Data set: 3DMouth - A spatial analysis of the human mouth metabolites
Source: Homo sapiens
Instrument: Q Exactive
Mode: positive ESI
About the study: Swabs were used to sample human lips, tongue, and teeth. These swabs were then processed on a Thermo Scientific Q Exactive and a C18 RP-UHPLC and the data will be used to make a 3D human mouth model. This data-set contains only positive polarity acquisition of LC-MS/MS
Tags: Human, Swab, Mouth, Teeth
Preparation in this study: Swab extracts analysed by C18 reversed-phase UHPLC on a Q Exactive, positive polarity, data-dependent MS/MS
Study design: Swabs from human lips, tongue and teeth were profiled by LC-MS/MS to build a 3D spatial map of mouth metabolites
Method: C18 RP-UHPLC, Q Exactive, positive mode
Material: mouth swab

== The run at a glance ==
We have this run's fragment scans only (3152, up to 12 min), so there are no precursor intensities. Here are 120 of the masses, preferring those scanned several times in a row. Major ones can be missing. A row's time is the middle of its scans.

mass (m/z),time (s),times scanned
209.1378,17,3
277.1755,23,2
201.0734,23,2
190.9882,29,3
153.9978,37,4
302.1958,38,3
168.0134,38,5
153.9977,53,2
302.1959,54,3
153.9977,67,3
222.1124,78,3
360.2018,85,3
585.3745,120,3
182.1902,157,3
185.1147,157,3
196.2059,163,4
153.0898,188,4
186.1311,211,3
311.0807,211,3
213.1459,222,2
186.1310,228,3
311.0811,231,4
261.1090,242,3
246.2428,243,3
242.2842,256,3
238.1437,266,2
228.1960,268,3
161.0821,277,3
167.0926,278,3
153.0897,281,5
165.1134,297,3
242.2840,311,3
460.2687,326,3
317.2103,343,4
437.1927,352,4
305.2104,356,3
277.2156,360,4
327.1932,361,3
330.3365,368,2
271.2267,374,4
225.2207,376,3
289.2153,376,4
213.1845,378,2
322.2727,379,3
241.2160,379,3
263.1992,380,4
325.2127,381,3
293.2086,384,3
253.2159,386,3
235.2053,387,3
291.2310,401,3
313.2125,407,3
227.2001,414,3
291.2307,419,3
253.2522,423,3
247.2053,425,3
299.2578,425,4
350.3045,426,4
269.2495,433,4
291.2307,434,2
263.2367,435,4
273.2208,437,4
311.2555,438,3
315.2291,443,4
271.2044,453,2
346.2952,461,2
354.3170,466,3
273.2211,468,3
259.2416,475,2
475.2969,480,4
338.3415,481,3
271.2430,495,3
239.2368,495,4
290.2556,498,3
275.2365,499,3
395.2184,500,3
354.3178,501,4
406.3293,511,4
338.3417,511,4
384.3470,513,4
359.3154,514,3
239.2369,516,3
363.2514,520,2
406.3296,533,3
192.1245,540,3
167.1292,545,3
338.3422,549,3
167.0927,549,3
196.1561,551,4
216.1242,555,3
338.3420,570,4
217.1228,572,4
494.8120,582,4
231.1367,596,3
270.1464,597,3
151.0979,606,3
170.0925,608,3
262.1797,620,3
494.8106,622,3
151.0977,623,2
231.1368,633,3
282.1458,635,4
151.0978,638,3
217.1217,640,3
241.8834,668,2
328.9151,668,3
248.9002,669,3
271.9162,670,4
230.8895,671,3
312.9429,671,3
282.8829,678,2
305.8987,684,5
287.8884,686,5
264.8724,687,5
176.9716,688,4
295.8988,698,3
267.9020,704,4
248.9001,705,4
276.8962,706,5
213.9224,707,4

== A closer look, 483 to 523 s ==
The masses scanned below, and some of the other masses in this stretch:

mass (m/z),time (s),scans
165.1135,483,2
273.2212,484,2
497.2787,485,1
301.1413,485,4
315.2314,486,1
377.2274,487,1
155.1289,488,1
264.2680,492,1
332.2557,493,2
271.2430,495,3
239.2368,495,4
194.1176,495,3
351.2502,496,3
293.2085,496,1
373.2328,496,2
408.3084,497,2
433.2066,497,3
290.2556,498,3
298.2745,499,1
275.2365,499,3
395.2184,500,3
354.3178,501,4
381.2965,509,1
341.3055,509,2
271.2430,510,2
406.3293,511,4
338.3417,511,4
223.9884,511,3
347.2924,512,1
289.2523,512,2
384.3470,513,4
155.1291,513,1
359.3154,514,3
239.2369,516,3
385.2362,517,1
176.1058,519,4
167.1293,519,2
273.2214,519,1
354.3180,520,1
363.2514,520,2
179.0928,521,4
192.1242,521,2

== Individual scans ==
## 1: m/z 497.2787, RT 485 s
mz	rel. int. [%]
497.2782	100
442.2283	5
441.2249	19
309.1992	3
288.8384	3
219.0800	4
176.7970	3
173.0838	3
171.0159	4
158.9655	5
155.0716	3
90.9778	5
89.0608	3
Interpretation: Composition C28H43NaO4P+; not identified further. Another ion of the same compound would help confirm this.

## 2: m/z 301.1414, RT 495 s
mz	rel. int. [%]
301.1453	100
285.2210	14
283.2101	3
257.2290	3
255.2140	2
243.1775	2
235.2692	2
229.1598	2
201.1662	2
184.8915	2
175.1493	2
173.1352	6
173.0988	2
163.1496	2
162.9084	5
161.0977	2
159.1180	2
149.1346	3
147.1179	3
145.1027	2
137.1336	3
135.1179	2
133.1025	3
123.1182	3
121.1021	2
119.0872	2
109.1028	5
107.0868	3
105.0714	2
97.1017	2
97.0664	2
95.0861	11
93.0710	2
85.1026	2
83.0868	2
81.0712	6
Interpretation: Low-mass fragments fit 159.1180 C12H15+, 147.1179 C11H15+, 137.1336 C10H17+, 135.1179 C10H15+, 121.1021 C9H13+, 97.1017 C7H13+, 95.0861 C7H11+. No confident formula. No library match.

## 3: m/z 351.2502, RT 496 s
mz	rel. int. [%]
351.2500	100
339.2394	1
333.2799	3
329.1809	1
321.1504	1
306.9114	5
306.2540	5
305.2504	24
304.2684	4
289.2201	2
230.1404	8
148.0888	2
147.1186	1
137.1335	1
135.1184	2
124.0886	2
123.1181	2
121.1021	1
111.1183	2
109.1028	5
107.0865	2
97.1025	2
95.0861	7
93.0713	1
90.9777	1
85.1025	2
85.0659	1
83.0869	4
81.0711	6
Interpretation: Composition C19H36NaO4+; not identified further. Another ion of the same compound would help confirm this.

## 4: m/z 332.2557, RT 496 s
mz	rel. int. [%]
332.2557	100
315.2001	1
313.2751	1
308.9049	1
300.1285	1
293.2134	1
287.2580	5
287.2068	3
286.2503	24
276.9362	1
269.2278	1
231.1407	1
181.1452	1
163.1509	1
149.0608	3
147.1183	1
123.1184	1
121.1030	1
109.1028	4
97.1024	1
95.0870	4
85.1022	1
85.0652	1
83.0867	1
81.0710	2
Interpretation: Composition C19H35NNaO2+; not identified further. Another ion of the same compound would help confirm this.

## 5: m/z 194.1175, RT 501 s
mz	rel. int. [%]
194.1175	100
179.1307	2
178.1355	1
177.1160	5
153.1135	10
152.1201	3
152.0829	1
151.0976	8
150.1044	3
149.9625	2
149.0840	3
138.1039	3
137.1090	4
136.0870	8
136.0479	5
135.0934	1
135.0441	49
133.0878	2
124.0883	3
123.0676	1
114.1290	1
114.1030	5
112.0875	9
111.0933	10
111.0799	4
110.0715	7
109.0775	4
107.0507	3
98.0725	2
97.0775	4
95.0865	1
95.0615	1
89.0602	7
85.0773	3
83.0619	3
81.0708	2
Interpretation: Ion C11H16NO2+, likely [M+H]+ of C11H15NO2; structure open. A better scan would help confirm this.
Peaks: 194.1175 C11H16NO2+ precursor; 177.1160 C11H15NO+•; 135.0441 C8H7O2+ (loss of C3H9N); 111.0799 C7H11O+ (loss of C4H5NO)

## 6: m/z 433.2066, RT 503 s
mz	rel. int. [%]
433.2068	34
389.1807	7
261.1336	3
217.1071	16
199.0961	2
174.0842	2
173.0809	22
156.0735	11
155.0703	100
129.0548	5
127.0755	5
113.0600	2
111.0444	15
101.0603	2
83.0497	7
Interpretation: Tentatively 1,4,7,14,17,20-hexaoxacyclohexacosane-8,13,21,26-tetrone, O=C1CCCCC(=O)OCCOCCOC(=O)CCCCC(=O)OCCOCCO1 (C20H32O10, [M+H]+). Class: Carboxylic acids and derivatives.
Structure candidates for C20H32O10 [M+H]+, most likely first: 1,4,7,14,17,20-hexaoxacyclohexacosane-8,13,21,26-tetrone, O=C1CCCCC(=O)OCCOCCOC(=O)CCCCC(=O)OCCOCCO1, p=0.67; not listed, p=0.33
Peaks: 433.2068 C20H33O10+ precursor; 389.1807 C18H29O9+ (loss of C2H4O); 217.1071 C10H17O5+; 173.0809 C8H13O4+; 155.0703 C8H11O3+; 129.0548 C6H9O3+; 127.0755 C7H11O2+; 111.0444 C6H7O2+; 83.0497 C5H7O+

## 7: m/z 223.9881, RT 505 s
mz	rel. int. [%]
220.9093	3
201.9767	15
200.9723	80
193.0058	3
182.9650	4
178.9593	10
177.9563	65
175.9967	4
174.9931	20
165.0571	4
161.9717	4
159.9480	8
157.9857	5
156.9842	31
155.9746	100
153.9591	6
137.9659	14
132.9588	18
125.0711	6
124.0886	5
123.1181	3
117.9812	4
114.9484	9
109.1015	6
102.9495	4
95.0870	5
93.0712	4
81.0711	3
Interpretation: Reads as inorganic or metal-containing ion.

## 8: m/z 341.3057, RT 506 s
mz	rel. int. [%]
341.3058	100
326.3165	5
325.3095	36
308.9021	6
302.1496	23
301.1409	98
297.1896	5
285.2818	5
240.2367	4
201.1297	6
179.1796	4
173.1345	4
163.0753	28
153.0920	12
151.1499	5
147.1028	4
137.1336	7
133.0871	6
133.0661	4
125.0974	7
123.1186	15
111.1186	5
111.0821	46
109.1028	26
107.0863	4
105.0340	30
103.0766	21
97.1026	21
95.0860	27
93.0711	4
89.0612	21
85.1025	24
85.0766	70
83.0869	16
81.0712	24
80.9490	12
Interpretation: Ion formula probably C21H41O3+. A better scan would help confirm this.

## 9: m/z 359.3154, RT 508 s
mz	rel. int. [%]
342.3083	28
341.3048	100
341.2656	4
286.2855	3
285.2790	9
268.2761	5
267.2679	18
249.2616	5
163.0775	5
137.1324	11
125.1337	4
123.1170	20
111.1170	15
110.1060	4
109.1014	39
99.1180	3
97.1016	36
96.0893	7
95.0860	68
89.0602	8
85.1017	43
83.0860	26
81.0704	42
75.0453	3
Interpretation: Probably MG 18:0, C21H42O4, as [M+H]+.
Peaks: 285.2790 C18H37O2+ (loss of C3H6O2); 137.1324 C10H17+; 123.1170 C9H15+; 111.1170 C8H15+; 109.1014 C8H13+; 97.1016 C7H13+; 95.0860 C7H11+; 85.1017 C6H13+; 83.0860 C6H11+; 81.0704 C6H9+

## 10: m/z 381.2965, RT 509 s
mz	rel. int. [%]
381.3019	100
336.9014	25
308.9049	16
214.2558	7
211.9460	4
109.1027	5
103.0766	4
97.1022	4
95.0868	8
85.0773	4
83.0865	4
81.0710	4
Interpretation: Low-mass fragments fit 97.1022 C7H13+, 83.0865 C6H11+. No confident formula. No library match.

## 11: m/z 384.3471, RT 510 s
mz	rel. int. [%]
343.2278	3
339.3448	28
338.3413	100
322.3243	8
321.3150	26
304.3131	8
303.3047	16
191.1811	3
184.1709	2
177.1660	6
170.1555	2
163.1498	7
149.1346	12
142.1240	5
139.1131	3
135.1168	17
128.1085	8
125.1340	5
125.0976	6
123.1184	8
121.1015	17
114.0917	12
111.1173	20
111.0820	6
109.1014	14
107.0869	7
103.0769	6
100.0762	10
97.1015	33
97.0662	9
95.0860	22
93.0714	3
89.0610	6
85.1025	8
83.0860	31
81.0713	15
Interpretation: Ion C23H46NO3+, likely [M+H]+ of C23H45NO3; structure open.

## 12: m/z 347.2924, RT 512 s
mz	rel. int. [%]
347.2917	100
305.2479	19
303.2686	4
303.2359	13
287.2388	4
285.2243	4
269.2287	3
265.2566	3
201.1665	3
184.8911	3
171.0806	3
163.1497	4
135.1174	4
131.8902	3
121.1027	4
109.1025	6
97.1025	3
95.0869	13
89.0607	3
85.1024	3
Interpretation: Composition C21H40NaO2+; not identified further. Another ion of the same compound would help confirm this.

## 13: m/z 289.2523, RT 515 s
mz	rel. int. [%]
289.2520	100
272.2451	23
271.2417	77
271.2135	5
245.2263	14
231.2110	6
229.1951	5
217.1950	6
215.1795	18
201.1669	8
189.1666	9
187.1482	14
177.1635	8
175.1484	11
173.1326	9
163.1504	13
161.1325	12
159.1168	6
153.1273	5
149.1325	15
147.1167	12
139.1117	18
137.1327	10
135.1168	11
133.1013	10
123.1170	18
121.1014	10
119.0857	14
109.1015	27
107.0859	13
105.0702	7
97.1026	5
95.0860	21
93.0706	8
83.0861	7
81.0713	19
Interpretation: Low-mass fragments fit 173.1326 C13H17+, 161.1325 C12H17+, 159.1168 C12H15+, 149.1325 C11H17+, 137.1327 C10H17+, 135.1168 C10H15+, 133.1013 C10H13+, 123.1170 C9H15+, 121.1014 C9H13+, 119.0857 C9H11+, 109.1015 C8H13+, 107.0859 C8H11+, 105.0702 C8H9+, 95.0860 C7H11+, 93.0706 C7H9+, 83.0861 C6H11+. No confident formula. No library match.

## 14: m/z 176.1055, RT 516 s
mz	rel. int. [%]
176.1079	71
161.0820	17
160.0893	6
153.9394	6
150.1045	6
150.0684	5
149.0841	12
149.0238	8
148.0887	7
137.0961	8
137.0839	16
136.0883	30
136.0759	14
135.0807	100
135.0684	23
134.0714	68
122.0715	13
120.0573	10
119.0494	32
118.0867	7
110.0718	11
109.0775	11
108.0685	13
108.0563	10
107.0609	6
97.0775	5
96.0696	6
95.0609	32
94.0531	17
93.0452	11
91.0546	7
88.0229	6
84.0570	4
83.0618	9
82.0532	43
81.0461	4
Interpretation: Low-mass fragments fit 135.0807 C9H11O+, 134.0714 C7H8N3+, 122.0715 C6H8N3+, 110.0718 C5H8N3+, 108.0563 C5H6N3+, 107.0609 C6H7N2+, 91.0546 C7H7+. No confident formula. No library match.

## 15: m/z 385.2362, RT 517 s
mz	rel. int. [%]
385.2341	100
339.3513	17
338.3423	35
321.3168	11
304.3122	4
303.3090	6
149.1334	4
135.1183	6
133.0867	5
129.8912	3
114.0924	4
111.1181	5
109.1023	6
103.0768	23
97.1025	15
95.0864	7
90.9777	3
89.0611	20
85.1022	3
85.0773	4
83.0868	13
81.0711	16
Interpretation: Low-mass fragments fit 149.1334 C11H17+, 133.0867 C6H13O3+, 114.0924 C6H12NO+, 109.1023 C8H13+, 95.0864 C7H11+, 85.1022 C6H13+. No confident formula. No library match.

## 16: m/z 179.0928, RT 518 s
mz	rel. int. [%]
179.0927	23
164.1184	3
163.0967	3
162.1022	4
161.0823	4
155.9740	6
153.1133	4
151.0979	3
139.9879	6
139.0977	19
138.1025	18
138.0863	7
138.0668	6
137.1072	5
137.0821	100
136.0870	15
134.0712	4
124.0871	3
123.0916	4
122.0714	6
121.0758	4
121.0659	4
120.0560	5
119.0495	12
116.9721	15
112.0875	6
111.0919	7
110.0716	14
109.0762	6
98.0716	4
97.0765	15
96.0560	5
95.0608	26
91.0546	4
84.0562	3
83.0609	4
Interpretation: Ion C8H11N4O+, likely [M+H]+ of C8H10N4O; structure open.
Peaks: 179.0927 C8H11N4O+ precursor; 161.0823 C8H9N4+ (loss of H2O); 138.0668 C6H8N3O+ (loss of C2H3N); 137.0821 C6H9N4+ (loss of C2H2O); 136.0870 C7H10N3+ (loss of HNCO); 123.0916 C7H11N2+ (loss of CN2O); 122.0714 C6H8N3+ (loss of C2H3NO); 120.0560 C6H6N3+ (loss of C2H5NO); 112.0875 C5H10N3+ (loss of C3HNO); 111.0919 C6H11N2+ (loss of C2N2O); 110.0716 C5H8N3+ (loss of C3H3NO); 109.0762 C6H9N2+ (loss of C2H2N2O); 97.0765 C5H9N2+ (loss of C3H2N2O); 96.0560 C4H6N3+ (loss of C4H5NO); 95.0608 C5H7N2+ (loss of C3H4N2O)

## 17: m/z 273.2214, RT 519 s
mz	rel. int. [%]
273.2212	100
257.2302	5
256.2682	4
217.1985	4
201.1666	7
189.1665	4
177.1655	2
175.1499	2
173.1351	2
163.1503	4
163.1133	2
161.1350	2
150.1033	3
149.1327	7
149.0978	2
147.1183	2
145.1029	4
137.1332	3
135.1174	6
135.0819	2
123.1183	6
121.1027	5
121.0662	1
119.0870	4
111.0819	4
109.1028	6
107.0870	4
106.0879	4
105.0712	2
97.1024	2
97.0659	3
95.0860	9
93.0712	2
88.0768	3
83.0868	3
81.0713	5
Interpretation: Composition C19H29O+; not identified further.

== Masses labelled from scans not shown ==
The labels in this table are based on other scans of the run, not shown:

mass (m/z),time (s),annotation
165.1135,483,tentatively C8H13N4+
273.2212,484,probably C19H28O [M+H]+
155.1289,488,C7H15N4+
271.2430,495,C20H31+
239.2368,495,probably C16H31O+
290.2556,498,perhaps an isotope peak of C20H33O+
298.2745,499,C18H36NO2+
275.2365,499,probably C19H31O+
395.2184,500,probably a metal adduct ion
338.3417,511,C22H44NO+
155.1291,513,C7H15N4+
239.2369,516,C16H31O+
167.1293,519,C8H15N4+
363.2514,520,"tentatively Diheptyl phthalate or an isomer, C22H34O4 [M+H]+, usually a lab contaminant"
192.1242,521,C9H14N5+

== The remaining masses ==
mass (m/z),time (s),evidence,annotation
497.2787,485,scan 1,probably C28H43NaO4P+
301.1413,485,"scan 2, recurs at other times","unknown (perhaps background, or a peak's tail)"
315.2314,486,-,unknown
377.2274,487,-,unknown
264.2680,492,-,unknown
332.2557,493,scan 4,probably C19H35NNaO2+
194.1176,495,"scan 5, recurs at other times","probably C11H15NO2 [M+H]+ (perhaps background, or a peak's tail)"
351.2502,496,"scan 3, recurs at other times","probably C19H36NaO4+ (perhaps background, or a peak's tail)"
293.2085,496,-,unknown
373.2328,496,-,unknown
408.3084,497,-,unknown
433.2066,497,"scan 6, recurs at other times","tentatively 1,4,7,14,17,20-hexaoxacyclohexacosane-8,13,21,26-tetrone, C20H32O10 [M+H]+, usually a lab contaminant (perhaps background, or a peak's tail)"
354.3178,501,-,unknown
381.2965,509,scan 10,unknown
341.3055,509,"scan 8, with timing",probably [M+H-H2O]+ of the molecule that gives 359.3154 (likely MG 18:0)
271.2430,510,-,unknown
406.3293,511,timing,probably [M+Na]+ of the molecule that gives 384.3470 (C23H45NO3)
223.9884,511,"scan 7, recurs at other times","probably an inorganic or metal-containing ion (perhaps background, or a peak's tail)"
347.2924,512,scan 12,probably C21H40NaO2+
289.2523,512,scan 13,unknown
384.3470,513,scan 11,probably C23H45NO3 [M+H]+
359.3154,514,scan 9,"likely MG 18:0, C21H42O4 [M+H]+"
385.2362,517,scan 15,unknown
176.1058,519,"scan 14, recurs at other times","unknown (perhaps background, or a peak's tail)"
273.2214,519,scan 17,probably C19H29O+
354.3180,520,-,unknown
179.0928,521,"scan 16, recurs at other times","probably C8H10N4O [M+H]+ (perhaps background, or a peak's tail)"

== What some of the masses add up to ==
- At 513 s, 2 masses probably come from one molecule, C23H45NO3: 384.3470 [M+H]+ and 406.3293 [M+Na]+.
- At 514 s, 2 masses probably come from one molecule, likely MG 18:0 (C21H42O4): 359.3154 [M+H]+ and 341.3055 [M+H-H2O]+.